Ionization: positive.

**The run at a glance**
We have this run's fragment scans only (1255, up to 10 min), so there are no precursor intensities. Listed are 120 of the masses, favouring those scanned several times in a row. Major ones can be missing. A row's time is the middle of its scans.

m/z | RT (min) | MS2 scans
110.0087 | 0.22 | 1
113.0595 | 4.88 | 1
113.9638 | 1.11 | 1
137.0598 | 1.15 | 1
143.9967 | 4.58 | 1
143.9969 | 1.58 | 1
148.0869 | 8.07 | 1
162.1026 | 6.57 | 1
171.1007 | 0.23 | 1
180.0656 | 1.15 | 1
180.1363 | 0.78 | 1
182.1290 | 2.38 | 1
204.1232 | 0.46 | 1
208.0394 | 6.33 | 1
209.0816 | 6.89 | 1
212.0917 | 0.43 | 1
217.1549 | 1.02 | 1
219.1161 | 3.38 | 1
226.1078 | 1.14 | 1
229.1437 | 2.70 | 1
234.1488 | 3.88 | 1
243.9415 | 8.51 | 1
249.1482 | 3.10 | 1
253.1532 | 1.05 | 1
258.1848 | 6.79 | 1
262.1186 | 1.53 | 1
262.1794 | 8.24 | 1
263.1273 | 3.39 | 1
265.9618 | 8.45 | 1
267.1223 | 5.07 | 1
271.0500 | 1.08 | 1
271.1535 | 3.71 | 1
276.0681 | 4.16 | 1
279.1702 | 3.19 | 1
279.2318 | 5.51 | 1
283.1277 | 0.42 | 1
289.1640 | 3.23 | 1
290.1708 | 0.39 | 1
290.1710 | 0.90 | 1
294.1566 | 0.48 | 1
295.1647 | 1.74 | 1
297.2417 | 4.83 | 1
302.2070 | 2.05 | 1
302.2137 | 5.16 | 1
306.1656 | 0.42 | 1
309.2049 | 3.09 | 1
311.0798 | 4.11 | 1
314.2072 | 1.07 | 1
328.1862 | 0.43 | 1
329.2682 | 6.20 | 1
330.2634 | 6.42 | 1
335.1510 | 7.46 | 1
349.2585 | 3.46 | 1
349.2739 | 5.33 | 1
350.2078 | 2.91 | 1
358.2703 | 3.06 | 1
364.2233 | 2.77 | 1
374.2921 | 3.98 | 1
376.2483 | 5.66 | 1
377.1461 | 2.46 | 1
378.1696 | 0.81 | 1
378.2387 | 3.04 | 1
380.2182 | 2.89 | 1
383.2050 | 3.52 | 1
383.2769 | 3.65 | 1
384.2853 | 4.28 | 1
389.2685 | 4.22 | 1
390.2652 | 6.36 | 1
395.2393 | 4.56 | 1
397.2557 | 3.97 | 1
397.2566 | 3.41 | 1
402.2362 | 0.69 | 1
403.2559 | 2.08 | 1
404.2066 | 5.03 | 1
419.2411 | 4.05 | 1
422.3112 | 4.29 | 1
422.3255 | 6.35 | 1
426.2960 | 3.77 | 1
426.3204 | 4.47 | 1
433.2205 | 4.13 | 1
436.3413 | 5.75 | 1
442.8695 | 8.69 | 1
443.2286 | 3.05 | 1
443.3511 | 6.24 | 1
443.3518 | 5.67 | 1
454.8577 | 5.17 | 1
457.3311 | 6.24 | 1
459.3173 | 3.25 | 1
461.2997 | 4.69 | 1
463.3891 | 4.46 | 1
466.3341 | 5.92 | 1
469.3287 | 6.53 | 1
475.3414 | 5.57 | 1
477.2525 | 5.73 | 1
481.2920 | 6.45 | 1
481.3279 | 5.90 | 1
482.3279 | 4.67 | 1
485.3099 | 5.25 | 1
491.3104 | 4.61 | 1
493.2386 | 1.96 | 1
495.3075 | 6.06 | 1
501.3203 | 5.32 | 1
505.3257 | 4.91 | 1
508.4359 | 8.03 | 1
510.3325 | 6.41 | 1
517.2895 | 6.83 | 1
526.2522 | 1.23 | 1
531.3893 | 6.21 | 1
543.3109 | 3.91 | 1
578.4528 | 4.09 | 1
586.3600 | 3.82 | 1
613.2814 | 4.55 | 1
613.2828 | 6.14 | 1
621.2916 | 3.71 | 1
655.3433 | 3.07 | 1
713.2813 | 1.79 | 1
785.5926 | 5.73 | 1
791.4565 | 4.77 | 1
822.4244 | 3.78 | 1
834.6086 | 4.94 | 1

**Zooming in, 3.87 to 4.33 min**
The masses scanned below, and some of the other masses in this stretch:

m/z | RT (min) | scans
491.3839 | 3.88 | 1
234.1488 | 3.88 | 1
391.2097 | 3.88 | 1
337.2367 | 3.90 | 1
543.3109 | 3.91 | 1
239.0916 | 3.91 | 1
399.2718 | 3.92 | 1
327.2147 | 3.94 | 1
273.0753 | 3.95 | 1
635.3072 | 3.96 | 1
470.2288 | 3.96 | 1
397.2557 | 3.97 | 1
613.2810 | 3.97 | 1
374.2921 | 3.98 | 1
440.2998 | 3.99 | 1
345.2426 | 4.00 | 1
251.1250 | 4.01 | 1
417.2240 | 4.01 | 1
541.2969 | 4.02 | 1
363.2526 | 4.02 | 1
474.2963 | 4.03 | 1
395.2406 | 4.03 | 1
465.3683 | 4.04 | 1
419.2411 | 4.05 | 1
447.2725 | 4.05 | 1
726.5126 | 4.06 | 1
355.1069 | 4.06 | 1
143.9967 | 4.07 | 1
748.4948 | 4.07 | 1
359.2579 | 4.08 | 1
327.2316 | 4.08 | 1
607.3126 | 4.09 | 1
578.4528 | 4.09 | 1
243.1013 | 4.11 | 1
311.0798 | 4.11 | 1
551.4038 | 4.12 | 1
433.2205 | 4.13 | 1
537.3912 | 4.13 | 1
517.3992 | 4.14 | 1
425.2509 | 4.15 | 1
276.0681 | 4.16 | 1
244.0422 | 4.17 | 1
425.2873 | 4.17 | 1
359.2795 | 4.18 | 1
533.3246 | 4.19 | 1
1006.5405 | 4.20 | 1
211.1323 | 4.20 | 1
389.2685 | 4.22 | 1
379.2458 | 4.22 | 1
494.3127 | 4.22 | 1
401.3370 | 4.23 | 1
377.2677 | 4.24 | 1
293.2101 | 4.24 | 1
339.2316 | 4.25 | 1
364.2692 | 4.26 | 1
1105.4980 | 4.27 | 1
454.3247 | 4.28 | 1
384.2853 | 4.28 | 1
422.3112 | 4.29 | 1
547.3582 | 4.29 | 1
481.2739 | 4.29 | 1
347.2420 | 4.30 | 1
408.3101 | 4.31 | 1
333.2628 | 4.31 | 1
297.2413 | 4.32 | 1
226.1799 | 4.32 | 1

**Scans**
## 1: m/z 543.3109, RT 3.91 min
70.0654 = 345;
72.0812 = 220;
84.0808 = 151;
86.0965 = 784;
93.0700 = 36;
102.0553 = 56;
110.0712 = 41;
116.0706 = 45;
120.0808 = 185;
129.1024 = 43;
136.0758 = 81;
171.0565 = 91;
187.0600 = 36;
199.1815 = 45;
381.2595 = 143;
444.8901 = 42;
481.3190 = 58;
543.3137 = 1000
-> Neutral losses: C6H10O5 to 381.2595. Fragments with one fitting formula: 136.0758 C8H10NO+, 129.1024 C6H13N2O+, 120.0808 C8H10N+, 116.0706 C5H10NO2+, 110.0712 C5H8N3+, 102.0553 C4H8NO2+, 86.0965 C5H12N+, 84.0808 C5H10N+, 72.0812 C4H10N+, 70.0654 C4H8N+. No confident formula. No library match.

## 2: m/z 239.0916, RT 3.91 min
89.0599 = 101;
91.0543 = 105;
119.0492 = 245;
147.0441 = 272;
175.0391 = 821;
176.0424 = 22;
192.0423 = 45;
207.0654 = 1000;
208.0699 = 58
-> Likely Methyl sinapate, COC(=O)C=Cc1cc(OC)c(O)c(OC)c1 (C12H14O5, [M+H]+). Likely class: Cinnamic acids and derivatives.
Peak formulas, by exact mass:
89.0599: C4H9O2+
91.0543: C7H7+ benzyl/tropylium
119.0492: C8H7O+
147.0441: C9H7O2+ coumaroyl acylium
175.0391: C10H7O3+
207.0654: C11H11O4+
Candidates for C12H14O5 [M+H]+, with the chance of each:
0.76 Methyl sinapate, COC(=O)C=Cc1cc(OC)c(O)c(OC)c1
0.07 methyl 5-hydroxy-4-methoxy-2-(1-methoxyethenyl)benzoate, C=C(OC)c1cc(OC)c(O)cc1C(=O)OC
0.17 something else

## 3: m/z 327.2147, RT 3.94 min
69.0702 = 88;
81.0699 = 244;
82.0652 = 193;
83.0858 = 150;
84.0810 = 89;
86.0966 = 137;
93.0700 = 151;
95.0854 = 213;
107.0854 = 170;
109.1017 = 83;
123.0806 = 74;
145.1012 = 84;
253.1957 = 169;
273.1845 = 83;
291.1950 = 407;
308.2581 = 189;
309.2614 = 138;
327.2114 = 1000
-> Neutral losses: 2 H2O to 291.1950, 3 H2O to 273.1845. Fragments with one fitting formula: 145.1012 C11H13+, 123.0806 C8H11O+, 109.1017 C8H13+, 107.0854 C8H11+, 95.0854 C7H11+, 93.0700 C7H9+, 86.0966 C5H12N+, 84.0810 C5H10N+, 83.0858 C6H11+, 82.0652 C5H8N+, 81.0699 C6H9+, 69.0702 C5H9+. No confident formula. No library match.

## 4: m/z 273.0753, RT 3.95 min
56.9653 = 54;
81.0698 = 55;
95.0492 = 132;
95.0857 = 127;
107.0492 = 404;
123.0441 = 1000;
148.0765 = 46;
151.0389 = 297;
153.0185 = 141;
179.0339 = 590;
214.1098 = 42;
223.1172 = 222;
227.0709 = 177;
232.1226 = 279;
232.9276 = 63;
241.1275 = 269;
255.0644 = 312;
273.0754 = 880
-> Likely formula C15H12O5 ([M+H]+, ion C15H13O5+). Likely class: Isoflavonoids.
Peak formulas, by exact mass:
95.0492: C6H7O+
107.0492: C7H7O+
123.0441: C7H7O2+
151.0389: C8H7O3+
153.0185: C7H5O4+
179.0339: C9H7O4+
227.0709: C14H11O3+
255.0644: C15H11O4+
273.0754: C15H13O5+ precursor
Candidates for C15H12O5 [M+H]+, with the chance of each:
0.52 BIDD:ER0071, O=C1c2c(O)cc(O)cc2OCC1c1ccc(O)cc1
0.18 6-Hydroxydihydrodaidzein, O=C1c2cc(O)c(O)cc2OCC1c1ccc(O)cc1
0.05 8-Hydroxydihydrodaidzein, O=C1c2ccc(O)c(O)c2OCC1c1ccc(O)cc1
0.04 7,8-dihydroxy-3-(4-hydroxyphenyl)-3,4-dihydrochromen-2-one, O=C1Oc2c(ccc(O)c2O)CC1c1ccc(O)cc1
0.21 something else

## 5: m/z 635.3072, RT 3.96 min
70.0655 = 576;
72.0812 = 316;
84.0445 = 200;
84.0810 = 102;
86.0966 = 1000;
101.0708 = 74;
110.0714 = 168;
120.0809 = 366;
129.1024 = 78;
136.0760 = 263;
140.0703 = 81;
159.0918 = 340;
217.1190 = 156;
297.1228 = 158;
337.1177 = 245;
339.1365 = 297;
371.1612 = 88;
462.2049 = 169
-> Likely formula C34H42N4O8 ([M+H]+, ion C34H43N4O8+). Likely class: Tetrapyrroles and derivatives. This scan alone may not settle the call.
Peak formulas, by exact mass:
70.0655: C4H8N+
72.0812: C4H10N+
84.0445: C4H6NO+
84.0810: C5H10N+
86.0966: C5H12N+
101.0708: C4H9N2O+
110.0714: C5H8N3+
120.0809: C8H10N+
129.1024: C6H13N2O+
136.0760: C8H10NO+
140.0703: C7H10NO2+
159.0918: C10H11N2+
217.1190: C9H17N2O4+
297.1228: C17H17N2O3+
337.1177: C19H17N2O4+
371.1612: C20H23N2O5+
Candidates for C34H42N4O8 [M+H]+, with the chance of each:
0.10 CCC1=C(C)C(Cc2[nH]c(C3c4[nH]c(CC5NC(=O)C(C)=C5CCO)c(C)c4C(=O)C3C(=O)OC)c(CCC(=O)O)c2C)NC1=O (in silico)
0.90 something else

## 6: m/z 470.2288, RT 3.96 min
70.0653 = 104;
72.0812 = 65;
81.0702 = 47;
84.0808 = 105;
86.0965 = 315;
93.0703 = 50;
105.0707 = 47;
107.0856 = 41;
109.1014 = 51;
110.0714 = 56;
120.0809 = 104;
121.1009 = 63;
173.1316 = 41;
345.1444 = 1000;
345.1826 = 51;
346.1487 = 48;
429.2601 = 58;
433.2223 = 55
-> Fragments with one fitting formula: 121.1009 C9H13+, 120.0809 C8H10N+, 109.1014 C8H13+, 86.0965 C5H12N+, 84.0808 C5H10N+, 72.0812 C4H10N+, 70.0653 C4H8N+. Candidate ion formulas, none certain: C25H32N3O6+, score 0.24. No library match.

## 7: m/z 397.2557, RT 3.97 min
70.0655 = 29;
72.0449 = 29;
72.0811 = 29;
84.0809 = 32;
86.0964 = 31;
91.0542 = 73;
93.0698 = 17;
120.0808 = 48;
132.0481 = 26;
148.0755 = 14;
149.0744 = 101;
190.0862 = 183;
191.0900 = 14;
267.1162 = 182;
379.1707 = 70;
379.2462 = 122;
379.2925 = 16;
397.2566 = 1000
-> Neutral losses: H2O to 379.2462. Fragments with one fitting formula: 120.0808 C8H10N+, 93.0698 C7H9+, 91.0542 C7H7+, 86.0964 C5H12N+, 84.0809 C5H10N+, 72.0811 C4H10N+, 72.0449 C3H6NO+, 70.0655 C4H8N+. No confident formula. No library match.

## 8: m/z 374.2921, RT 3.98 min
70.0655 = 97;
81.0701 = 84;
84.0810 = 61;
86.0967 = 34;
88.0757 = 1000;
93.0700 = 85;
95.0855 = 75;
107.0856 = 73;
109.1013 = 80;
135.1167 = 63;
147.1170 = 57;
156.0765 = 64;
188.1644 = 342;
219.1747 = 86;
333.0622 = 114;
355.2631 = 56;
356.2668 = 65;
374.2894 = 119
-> Best ion formula, uncertain: C20H40NO5+. This scan alone may not settle the call.
Peak formulas, by exact mass:
70.0655: C4H8N+
81.0701: C6H9+
84.0810: C5H10N+
88.0757: C4H10NO+
93.0700: C7H9+
95.0855: C7H11+
107.0856: C8H11+
109.1013: C8H13+
135.1167: C10H15+
147.1170: C11H15+
188.1644: C10H22NO2+
374.2894: C20H40NO5+ precursor

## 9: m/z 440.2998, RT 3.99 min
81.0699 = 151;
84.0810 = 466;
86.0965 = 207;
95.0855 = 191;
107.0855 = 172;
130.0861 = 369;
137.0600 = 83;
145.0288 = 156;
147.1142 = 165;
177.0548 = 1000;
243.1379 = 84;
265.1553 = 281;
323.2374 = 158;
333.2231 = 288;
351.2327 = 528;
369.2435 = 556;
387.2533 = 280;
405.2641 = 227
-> Composition C24H42NO6+; not identified further. Likely class: Steroids and steroid derivatives.
Peak formulas, by exact mass:
81.0699: C6H9+
95.0855: C7H11+
107.0855: C8H11+
137.0600: C8H9O2+
145.0288: C9H5O2+
177.0548: C10H9O3+
323.2374: C23H31O+
351.2327: C24H31O2+
369.2435: C24H33O3+
387.2533: C24H35O4+
405.2641: C24H37O5+

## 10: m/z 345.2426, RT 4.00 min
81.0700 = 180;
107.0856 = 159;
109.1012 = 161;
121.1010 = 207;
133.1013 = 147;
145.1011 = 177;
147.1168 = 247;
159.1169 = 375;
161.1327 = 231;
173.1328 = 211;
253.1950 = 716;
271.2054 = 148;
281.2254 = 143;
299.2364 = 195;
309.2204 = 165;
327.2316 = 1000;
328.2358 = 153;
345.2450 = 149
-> Composition C22H33O3+; not identified further.
Peak formulas, by exact mass:
81.0700: C6H9+
107.0856: C8H11+
109.1012: C8H13+
121.1010: C9H13+
133.1013: C10H13+
145.1011: C11H13+
147.1168: C11H15+
159.1169: C12H15+
161.1327: C12H17+
173.1328: C13H17+
253.1950: C19H25+
271.2054: C19H27O+
281.2254: C21H29+
299.2364: C21H31O+
309.2204: C22H29O+
327.2316: C22H31O2+
345.2450: C22H33O3+ precursor
Candidates, with the chance of each:
0.17 Dinorhyocholic acid, CC(C(=O)O)C1CCC2C3C(O)C(O)C4CC(O)CCC4(C)C3CCC12C as [M+H-2H2O]+
0.09 CC1C(=O)OC2CC3C4CCC5CC6OC6CC5(C)C4CCC3(C)C21 as [M+H]+
0.07 CC1C(=O)OC2CC3C4CCC5CC(O)C(O)CC5(C)C4CCC3(C)C21 as [M+H-H2O]+
0.04 CC(C(=O)O)C1CCC2C3CC(=O)C45CC4CCC5(C)C3CCC12C as [M+H]+
0.04 CC1C(=O)OC2CC3C4CCC5CC(=O)CCC5(C)C4CCC3(C)C21 as [M+H]+
0.59 something else

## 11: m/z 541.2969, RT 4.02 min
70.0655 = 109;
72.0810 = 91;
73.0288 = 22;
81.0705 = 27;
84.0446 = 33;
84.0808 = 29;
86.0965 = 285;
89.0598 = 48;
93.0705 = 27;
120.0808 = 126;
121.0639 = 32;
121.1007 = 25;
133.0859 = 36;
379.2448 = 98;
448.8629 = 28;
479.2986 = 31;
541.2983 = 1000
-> Neutral losses: C6H10O5 to 379.2448. Fragments with one fitting formula: 121.1007 C9H13+, 120.0808 C8H10N+, 93.0705 C7H9+, 89.0598 C4H9O2+, 86.0965 C5H12N+, 84.0808 C5H10N+, 84.0446 C4H6NO+, 81.0705 C6H9+, 73.0288 C3H5O2+, 72.0810 C4H10N+, 70.0655 C4H8N+. Candidate ion formulas, none certain: C23H45N2O12+, score 0.38. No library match.

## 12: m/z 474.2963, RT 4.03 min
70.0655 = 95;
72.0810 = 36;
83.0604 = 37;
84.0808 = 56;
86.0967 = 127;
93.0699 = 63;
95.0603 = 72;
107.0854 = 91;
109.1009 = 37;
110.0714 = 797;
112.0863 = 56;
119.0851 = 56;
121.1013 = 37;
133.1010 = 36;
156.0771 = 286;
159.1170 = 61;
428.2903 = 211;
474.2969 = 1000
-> Composition C26H40N3O5+; not identified further.
Peak formulas, by exact mass:
70.0655: C4H8N+
72.0810: C4H10N+
83.0604: C4H7N2+
84.0808: C5H10N+
86.0967: C5H12N+
93.0699: C7H9+
95.0603: C5H7N2+
107.0854: C8H11+
109.1009: C8H13+
110.0714: C5H8N3+
112.0863: C5H10N3+
119.0851: C9H11+
121.1013: C9H13+
133.1010: C10H13+
156.0771: C6H10N3O2+
159.1170: C12H15+
428.2903: C25H38N3O3+
474.2969: C26H40N3O5+ precursor

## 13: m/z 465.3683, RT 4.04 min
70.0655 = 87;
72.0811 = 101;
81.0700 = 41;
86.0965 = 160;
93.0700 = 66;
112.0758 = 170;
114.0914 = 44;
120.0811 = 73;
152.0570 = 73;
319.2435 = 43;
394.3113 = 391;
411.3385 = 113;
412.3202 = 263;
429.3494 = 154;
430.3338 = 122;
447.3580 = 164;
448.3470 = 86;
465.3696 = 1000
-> Likely 1,3-diaminopropane-CA, CC(CCC(=O)NCCCN)C1CCC2C3C(O)CC4CC(O)CCC4(C)C3CC(O)C12C or a close isomer (C27H48N2O4, [M+H]+). Likely class: Steroids and steroid derivatives.
Peak formulas, by exact mass:
70.0655: C4H8N+
72.0811: C4H10N+
81.0700: C6H9+
86.0965: C5H12N+
93.0700: C7H9+
112.0758: C6H10NO+
114.0914: C6H12NO+
120.0811: C8H10N+
319.2435: C24H31+
394.3113: C27H40NO+
411.3385: C27H43N2O+
412.3202: C27H42NO2+
429.3494: C27H45N2O2+
430.3338: C27H44NO3+
447.3580: C27H47N2O3+
465.3696: C27H49N2O4+ precursor
Candidates, with the chance of each:
0.11 1,3-diaminopropane-CA, CC(CCC(=O)NCCCN)C1CCC2C3C(O)CC4CC(O)CCC4(C)C3CC(O)C12C as [M+H]+
0.07 CC(CCC(=O)NCCCN)C1CCC2C3C(O)C(O)C4CC(O)CCC4(C)C3CCC12C as [M+H]+ (in silico)
0.05 CC(CCC(=O)NC1CC1)C1CCC2C3C(O)CC4CC(O)CCC4(C)C3CC(O)C12C as [M+NH4]+
0.77 something else

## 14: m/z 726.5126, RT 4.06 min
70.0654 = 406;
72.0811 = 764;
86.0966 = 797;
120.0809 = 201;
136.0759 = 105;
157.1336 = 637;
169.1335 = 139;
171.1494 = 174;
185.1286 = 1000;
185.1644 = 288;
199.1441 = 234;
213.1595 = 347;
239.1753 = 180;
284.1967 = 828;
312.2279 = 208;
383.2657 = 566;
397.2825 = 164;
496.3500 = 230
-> Likely formula C36H67N7O8 ([M+H]+, ion C36H68N7O8+). Likely class: Carboxylic acids and derivatives.
Peak formulas, by exact mass:
70.0654: C4H8N+
72.0811: C4H10N+
86.0966: C5H12N+
120.0809: C8H10N+
136.0759: C8H10NO+
157.1336: C8H17N2O+
169.1335: C9H17N2O+
171.1494: C9H19N2O+
185.1286: C9H17N2O2+
185.1644: C10H21N2O+
199.1441: C10H19N2O2+
213.1595: C11H21N2O2+
239.1753: C13H23N2O2+
284.1967: C14H26N3O3+
312.2279: C16H30N3O3+
496.3500: C25H46N5O5+

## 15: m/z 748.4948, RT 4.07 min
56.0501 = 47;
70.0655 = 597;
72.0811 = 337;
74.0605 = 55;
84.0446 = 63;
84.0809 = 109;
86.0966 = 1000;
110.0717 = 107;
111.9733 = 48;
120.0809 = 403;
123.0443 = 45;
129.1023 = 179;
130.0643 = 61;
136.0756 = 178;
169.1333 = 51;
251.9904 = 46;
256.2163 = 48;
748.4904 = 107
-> Comes out with scan 14, and together they fit one molecule, C36H67N7O8, as [M+H]+ there and [M+Na]+ here. Without that clue: Fragments with one fitting formula: 129.1023 C6H13N2O+, 120.0809 C8H10N+, 86.0966 C5H12N+, 84.0809 C5H10N+, 84.0446 C4H6NO+, 74.0605 C3H8NO+, 72.0811 C4H10N+, 70.0655 C4H8N+. Candidate ion formulas, none certain: C37H70N3O12+, score 0.12. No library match.

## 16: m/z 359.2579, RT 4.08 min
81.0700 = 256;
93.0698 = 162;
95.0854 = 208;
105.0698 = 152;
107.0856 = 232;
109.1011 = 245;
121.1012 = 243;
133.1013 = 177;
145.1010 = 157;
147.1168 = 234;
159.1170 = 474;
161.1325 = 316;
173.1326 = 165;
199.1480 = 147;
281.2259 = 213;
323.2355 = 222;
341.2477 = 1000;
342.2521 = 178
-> Composition C23H35O3+; not identified further. Likely class: Steroids and steroid derivatives.
Peak formulas, by exact mass:
81.0700: C6H9+
93.0698: C7H9+
95.0854: C7H11+
105.0698: C8H9+
107.0856: C8H11+
109.1011: C8H13+
121.1012: C9H13+
133.1013: C10H13+
145.1010: C11H13+
147.1168: C11H15+
159.1170: C12H15+
161.1325: C12H17+
173.1326: C13H17+
199.1480: C15H19+
281.2259: C21H29+
323.2355: C23H31O+
341.2477: C23H33O2+
Candidates, with the chance of each:
0.44 Norhyocholic acid, CC(CC(=O)O)C1CCC2C3C(O)C(O)C4CC(O)CCC4(C)C3CCC12C as [M+H-2H2O]+
0.06 CC12CCC(O)CC1=CCC1C2CCC2(C)C(C3COC(=O)C3)CCC12 as [M+H]+
0.50 something else

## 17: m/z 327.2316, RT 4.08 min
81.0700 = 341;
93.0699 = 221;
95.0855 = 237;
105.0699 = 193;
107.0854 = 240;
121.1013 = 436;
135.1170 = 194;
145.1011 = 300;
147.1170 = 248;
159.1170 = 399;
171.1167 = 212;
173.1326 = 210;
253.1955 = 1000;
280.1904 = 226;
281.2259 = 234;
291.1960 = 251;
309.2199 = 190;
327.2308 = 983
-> Composition C22H31O2+; not identified further.
Peak formulas, by exact mass:
81.0700: C6H9+
93.0699: C7H9+
95.0855: C7H11+
105.0699: C8H9+
107.0854: C8H11+
121.1013: C9H13+
135.1170: C10H15+
145.1011: C11H13+
147.1170: C11H15+
159.1170: C12H15+
171.1167: C13H15+
173.1326: C13H17+
253.1955: C19H25+
281.2259: C21H29+
309.2199: C22H29O+
327.2308: C22H31O2+ precursor

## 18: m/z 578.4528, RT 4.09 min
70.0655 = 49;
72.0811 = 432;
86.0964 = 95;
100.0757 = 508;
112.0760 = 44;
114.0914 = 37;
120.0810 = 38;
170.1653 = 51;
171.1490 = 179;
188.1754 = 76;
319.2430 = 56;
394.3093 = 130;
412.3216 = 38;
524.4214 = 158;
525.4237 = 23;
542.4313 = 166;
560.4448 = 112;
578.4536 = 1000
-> Likely formula C33H59N3O5 ([M+H]+, ion C33H60N3O5+). Likely class: Steroids and steroid derivatives.
Peak formulas, by exact mass:
70.0655: C4H8N+
72.0811: C4H10N+
86.0964: C5H12N+
100.0757: C5H10NO+
112.0760: C6H10NO+
114.0914: C6H12NO+
120.0810: C8H10N+
170.1653: C9H20N3+
171.1490: C9H19N2O+
188.1754: C9H22N3O+
394.3093: C24H42O4+•
524.4214: C33H54N3O2+
542.4313: C33H56N3O3+
560.4448: C33H58N3O4+
578.4536: C33H60N3O5+ precursor
Candidates for C33H59N3O5 [M+H]+, with the chance of each:
0.11 N-acetyl-spermidine-CA, CC(=O)NCCCCNCCCNC(=O)CCC(C)C1CCC2C3C(O)CC4CC(O)CCC4(C)C3CC(O)C12C
0.09 CC(=O)NCCCNCCCCNC(=O)CCC(C)C1CCC2C3C(O)CC4CC(O)CCC4(C)C3CC(O)C12C (in silico)
0.09 CC(=O)NCCCCNCCCNC(=O)CCC(C)C1CCC2C3C(O)C(O)C4CC(O)CCC4(C)C3CCC12C
0.71 something else

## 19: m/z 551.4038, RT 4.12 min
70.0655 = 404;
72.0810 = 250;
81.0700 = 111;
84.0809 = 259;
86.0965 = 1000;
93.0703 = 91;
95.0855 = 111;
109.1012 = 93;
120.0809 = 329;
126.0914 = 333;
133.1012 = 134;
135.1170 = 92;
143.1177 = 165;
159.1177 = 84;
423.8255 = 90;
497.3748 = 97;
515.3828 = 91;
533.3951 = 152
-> Neutral losses: H2O to 533.3951. Candidate ion formulas, none certain: C31H55N2O6+, score 0.62. The first would be C31H54N2O6 as [M+H]+. Under C31H55N2O6+: fragment formulas: 533.3951 C31H53N2O5+, 515.3828 C31H51N2O4+, 497.3748 C31H49N2O3+, 159.1177 C12H15+, 143.1177 C7H15N2O+, 135.1170 C10H15+, 133.1012 C10H13+, 126.0914 C7H12NO+, 120.0809 C8H10N+, 109.1012 C8H13+, 95.0855 C7H11+, 93.0703 C7H9+, 86.0965 C5H12N+, 84.0809 C5H10N+, 81.0700 C6H9+, 72.0810 C4H10N+, 70.0655 C4H8N+. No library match.

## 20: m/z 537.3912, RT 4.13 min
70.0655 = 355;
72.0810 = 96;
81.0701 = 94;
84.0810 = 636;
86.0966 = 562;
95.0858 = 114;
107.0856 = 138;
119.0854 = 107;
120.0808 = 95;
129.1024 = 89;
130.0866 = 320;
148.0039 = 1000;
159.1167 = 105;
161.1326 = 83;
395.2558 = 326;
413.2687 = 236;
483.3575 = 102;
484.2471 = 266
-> Likely formula C30H52N2O6 ([M+H]+, ion C30H53N2O6+). Likely class: Steroids and steroid derivatives. This scan alone may not settle the call.
Peak formulas, by exact mass:
70.0655: C4H8N+
72.0810: C4H10N+
81.0701: C6H9+
84.0810: C5H10N+
86.0966: C5H12N+
95.0858: C7H11+
107.0856: C8H11+
119.0854: C9H11+
120.0808: C8H10N+
129.1024: C6H13N2O+
130.0866: C6H12NO2+
159.1167: C12H15+
161.1326: C12H17+
395.2558: C21H35N2O5+
483.3575: C30H47N2O3+

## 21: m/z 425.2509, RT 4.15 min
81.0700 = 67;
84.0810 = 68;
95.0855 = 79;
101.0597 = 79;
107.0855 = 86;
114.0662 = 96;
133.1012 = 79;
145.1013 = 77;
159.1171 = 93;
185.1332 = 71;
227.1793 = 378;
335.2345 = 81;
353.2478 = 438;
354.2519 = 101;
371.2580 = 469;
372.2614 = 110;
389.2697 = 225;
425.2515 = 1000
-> Fragments with one fitting formula: 159.1171 C12H15+, 145.1013 C11H13+, 133.1012 C10H13+, 114.0662 C4H8N3O+, 107.0855 C8H11+, 95.0855 C7H11+, 84.0810 C5H10N+, 81.0700 C6H9+. No confident formula. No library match.

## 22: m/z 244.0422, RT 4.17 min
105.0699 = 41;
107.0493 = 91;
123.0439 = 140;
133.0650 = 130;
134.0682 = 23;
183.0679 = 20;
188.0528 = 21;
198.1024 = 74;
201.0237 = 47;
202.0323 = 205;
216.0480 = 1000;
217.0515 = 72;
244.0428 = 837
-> Best ion formula, uncertain: C13H10NO2S+.
Peak formulas, by exact mass:
107.0493: C7H7O+
123.0439: C7H7O2+
202.0323: C11H8NOS+
216.0480: C12H10NOS+
244.0428: C13H10NO2S+ precursor

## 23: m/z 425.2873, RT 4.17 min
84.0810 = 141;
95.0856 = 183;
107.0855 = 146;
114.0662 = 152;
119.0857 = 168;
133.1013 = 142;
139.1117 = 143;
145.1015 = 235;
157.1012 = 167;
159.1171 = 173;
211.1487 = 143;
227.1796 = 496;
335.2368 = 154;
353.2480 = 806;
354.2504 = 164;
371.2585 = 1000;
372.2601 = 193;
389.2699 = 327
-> Fragments with one fitting formula: 159.1171 C12H15+, 157.1012 C12H13+, 145.1015 C11H13+, 133.1013 C10H13+, 119.0857 C9H11+, 114.0662 C4H8N3O+, 107.0855 C8H11+, 95.0856 C7H11+, 84.0810 C5H10N+. No confident formula. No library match.

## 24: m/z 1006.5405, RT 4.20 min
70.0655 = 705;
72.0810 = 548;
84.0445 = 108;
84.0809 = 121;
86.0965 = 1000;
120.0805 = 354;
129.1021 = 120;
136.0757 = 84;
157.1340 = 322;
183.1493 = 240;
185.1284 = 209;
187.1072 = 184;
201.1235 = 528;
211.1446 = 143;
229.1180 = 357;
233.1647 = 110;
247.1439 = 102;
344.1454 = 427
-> Best ion formula, uncertain: C47H76N9O15+.
Peak formulas, by exact mass:
70.0655: C4H8N+
72.0810: C4H10N+
84.0445: C4H6NO+
84.0809: C5H10N+
86.0965: C5H12N+
120.0805: C8H10N+
129.1021: C6H13N2O+
136.0757: C8H10NO+
157.1340: C8H17N2O+
183.1493: C10H19N2O+
185.1284: C9H17N2O2+
187.1072: C8H15N2O3+
201.1235: C9H17N2O3+
211.1446: C11H19N2O2+
229.1180: C10H17N2O4+
233.1647: C14H21N2O+
247.1439: C14H19N2O2+

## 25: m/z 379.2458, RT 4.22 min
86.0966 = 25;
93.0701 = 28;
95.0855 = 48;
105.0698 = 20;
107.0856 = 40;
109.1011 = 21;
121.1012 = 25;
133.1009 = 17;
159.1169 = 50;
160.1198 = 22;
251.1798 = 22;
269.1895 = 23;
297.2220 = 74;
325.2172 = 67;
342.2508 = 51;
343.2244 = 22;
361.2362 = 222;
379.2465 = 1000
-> Neutral losses: H2O to 361.2362. Fragments with one fitting formula: 159.1169 C12H15+, 133.1009 C10H13+, 121.1012 C9H13+, 109.1011 C8H13+, 107.0856 C8H11+, 105.0698 C8H9+, 95.0855 C7H11+, 93.0701 C7H9+, 86.0966 C5H12N+. No confident formula. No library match.

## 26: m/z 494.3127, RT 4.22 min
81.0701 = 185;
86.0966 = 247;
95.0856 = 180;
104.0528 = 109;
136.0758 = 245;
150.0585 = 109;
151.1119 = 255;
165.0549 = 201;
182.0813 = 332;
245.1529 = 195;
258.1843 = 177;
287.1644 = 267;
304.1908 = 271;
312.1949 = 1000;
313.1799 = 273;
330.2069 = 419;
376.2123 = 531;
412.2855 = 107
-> Best ion formula, uncertain: C27H44NO7+. This scan alone may not settle the call.
Peak formulas, by exact mass:
81.0701: C6H9+
86.0966: C5H12N+
95.0856: C7H11+
136.0758: C8H10NO+
151.1119: C10H15O+
165.0549: C9H9O3+
182.0813: C9H12NO3+
245.1529: C16H21O2+
258.1843: C17H24NO+
287.1644: C18H23O3+
304.1908: C18H26NO3+
312.1949: C17H28O5+•
330.2069: C20H28NO3+
376.2123: C21H30NO5+
412.2855: C26H38NO3+

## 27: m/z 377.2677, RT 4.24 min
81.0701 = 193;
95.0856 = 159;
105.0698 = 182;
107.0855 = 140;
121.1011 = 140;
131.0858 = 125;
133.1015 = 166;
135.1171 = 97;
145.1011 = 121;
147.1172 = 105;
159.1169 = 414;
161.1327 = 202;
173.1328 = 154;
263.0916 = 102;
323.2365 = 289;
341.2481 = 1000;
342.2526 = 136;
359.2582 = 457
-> [M+H-H2O]+ of C23H38O5; best candidate, uncertain: Norcholic acid, CC(CC(=O)O)C1CCC2C3C(O)CC4CC(O)CCC4(C)C3CC(O)C12C. Likely class: Steroids and steroid derivatives.
Peak formulas, by exact mass:
81.0701: C6H9+
95.0856: C7H11+
105.0698: C8H9+
107.0855: C8H11+
121.1011: C9H13+
131.0858: C10H11+
133.1015: C10H13+
135.1171: C10H15+
145.1011: C11H13+
147.1172: C11H15+
159.1169: C12H15+
161.1327: C12H17+
173.1328: C13H17+
323.2365: C23H31O+
341.2481: C23H33O2+
359.2582: C23H35O3+
Candidates, with the chance of each:
0.56 Norcholic acid, CC(CC(=O)O)C1CCC2C3C(O)CC4CC(O)CCC4(C)C3CC(O)C12C as [M+H-H2O]+
0.06 Noravicholic acid, CC(CC(=O)O)C1C(O)CC2C3C(O)CC4CC(O)CCC4(C)C3CCC21C as [M+H-H2O]+
0.05 CC(CC(=O)O)C1CCC2C3C=CC4CC(O)CCC4(C)C3CC(O)C12C as [M+H]+
0.03 Norhyocholic acid, CC(CC(=O)O)C1CCC2C3C(O)C(O)C4CC(O)CCC4(C)C3CCC12C as [M+H-H2O]+
0.30 something else

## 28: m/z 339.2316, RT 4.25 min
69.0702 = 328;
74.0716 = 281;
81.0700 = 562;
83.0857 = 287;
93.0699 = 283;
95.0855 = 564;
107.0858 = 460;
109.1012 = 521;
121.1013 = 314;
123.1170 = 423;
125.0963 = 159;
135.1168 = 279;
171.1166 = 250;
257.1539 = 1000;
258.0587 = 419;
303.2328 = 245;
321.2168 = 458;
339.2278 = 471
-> Best ion formula, uncertain: C23H31O2+. This ion alone may not settle the call.
Peak formulas, by exact mass:
69.0702: C5H9+
81.0700: C6H9+
83.0857: C6H11+
93.0699: C7H9+
95.0855: C7H11+
107.0858: C8H11+
109.1012: C8H13+
121.1013: C9H13+
123.1170: C9H15+
125.0963: C8H13O+
135.1168: C10H15+
171.1166: C13H15+
257.1539: C17H21O2+

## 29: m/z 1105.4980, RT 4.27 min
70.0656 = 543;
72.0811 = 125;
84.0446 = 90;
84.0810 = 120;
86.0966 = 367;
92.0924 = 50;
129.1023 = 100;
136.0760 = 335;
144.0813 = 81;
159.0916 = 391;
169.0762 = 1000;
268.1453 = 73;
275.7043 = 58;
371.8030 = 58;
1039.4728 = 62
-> Fragments with one fitting formula: 159.0916 C10H11N2+, 144.0813 C10H10N+, 136.0760 C8H10NO+, 86.0966 C5H12N+, 84.0810 C5H10N+, 84.0446 C4H6NO+, 72.0811 C4H10N+, 70.0656 C4H8N+. No confident formula. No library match.

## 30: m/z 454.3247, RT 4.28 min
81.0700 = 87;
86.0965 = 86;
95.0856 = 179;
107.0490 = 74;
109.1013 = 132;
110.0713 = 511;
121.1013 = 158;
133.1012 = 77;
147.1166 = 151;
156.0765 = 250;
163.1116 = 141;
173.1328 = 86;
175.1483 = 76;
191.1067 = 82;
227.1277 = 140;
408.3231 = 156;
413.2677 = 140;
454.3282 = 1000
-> Fragments with one fitting formula: 173.1328 C13H17+, 156.0765 C6H10N3O2+, 147.1166 C11H15+, 133.1012 C10H13+, 121.1013 C9H13+, 110.0713 C5H8N3+, 109.1013 C8H13+, 95.0856 C7H11+, 86.0965 C5H12N+, 81.0700 C6H9+. No confident formula. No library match.

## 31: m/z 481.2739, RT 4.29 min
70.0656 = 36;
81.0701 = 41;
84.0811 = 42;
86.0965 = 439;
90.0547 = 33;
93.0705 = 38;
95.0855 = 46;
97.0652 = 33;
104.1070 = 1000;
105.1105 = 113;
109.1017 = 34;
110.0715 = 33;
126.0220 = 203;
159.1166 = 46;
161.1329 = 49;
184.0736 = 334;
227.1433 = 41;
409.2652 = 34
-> Fragments with one fitting formula: 104.1070 C5H14NO+, 86.0965 C5H12N+. No confident formula. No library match.

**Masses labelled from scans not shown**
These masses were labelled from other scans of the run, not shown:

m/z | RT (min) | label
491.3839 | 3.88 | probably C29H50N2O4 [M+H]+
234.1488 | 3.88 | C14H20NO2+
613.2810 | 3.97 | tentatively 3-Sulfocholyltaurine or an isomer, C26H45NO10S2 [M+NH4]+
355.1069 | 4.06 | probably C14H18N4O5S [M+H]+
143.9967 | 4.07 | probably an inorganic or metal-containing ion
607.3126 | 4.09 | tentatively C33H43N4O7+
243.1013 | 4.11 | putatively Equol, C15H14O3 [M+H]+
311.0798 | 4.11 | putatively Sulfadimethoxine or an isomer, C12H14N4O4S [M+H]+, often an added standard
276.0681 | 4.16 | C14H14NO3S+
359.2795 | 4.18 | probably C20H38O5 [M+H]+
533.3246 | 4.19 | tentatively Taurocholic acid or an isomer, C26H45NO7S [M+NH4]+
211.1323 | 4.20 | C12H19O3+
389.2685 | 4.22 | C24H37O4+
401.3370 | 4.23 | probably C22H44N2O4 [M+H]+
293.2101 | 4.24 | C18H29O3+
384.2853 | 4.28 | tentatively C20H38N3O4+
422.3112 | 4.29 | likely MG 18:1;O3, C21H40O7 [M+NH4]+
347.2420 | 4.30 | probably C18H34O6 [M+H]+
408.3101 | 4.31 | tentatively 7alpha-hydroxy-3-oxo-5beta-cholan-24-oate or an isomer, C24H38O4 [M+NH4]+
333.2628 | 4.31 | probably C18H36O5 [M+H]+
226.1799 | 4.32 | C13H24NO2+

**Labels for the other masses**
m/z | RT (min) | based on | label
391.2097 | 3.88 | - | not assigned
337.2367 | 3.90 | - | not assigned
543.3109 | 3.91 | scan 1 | not assigned
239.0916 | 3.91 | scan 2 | likely Methyl sinapate, C12H14O5 [M+H]+
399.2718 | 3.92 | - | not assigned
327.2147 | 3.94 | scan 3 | not assigned
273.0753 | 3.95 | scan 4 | probably C15H12O5 [M+H]+
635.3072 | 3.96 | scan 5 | probably C34H42N4O8 [M+H]+
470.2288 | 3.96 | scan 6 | not assigned
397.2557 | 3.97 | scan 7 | not assigned
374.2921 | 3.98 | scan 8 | tentatively C20H40NO5+
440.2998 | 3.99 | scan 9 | C24H42NO6+
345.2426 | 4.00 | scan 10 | C22H33O3+
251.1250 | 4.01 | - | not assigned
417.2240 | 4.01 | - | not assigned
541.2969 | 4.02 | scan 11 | not assigned
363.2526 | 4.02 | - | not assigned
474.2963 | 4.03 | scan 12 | C26H40N3O5+
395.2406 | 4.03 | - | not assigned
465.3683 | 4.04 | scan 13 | likely 1,3-diaminopropane-CA or an isomer, C27H48N2O4 [M+H]+
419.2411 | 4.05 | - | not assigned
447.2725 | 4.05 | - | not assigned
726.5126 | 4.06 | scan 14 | probably C36H67N7O8 [M+H]+
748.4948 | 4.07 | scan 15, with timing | probably [M+Na]+ of the molecule that gives 726.5126 (C36H67N7O8)
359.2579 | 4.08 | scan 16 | C23H35O3+
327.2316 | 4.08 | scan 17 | C22H31O2+
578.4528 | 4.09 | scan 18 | probably C33H59N3O5 [M+H]+
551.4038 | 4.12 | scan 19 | not assigned
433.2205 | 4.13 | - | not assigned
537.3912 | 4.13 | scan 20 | probably C30H52N2O6 [M+H]+
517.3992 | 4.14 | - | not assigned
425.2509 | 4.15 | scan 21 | not assigned
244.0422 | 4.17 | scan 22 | tentatively C13H10NO2S+
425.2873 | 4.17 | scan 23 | not assigned
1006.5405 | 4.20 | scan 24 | tentatively C47H76N9O15+
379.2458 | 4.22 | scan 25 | not assigned
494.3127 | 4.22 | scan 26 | tentatively C27H44NO7+
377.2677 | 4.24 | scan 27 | tentatively Norcholic acid, C23H38O5 [M+H-H2O]+
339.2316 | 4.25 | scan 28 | tentatively C23H31O2+
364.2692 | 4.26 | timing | probably [M+NH4]+ of the molecule that gives 347.2420 (C18H34O6)
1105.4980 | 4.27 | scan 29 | not assigned
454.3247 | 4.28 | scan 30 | not assigned
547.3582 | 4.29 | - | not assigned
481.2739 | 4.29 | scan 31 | not assigned
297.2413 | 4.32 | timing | probably [M+H-2H2O]+ of the molecule that gives 333.2628 (C18H36O5)

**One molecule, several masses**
- At 4.06 min, 2 masses probably come from one molecule, C36H67N7O8: 726.5126 [M+H]+ and 748.4948 [M+Na]+.
- At 4.30 min, 2 masses probably come from one molecule, C18H34O6: 347.2420 [M+H]+ and 364.2692 [M+NH4]+.
- At 4.31 min, 2 masses probably come from one molecule, C18H36O5: 333.2628 [M+H]+ and 297.2413 [M+H-2H2O]+.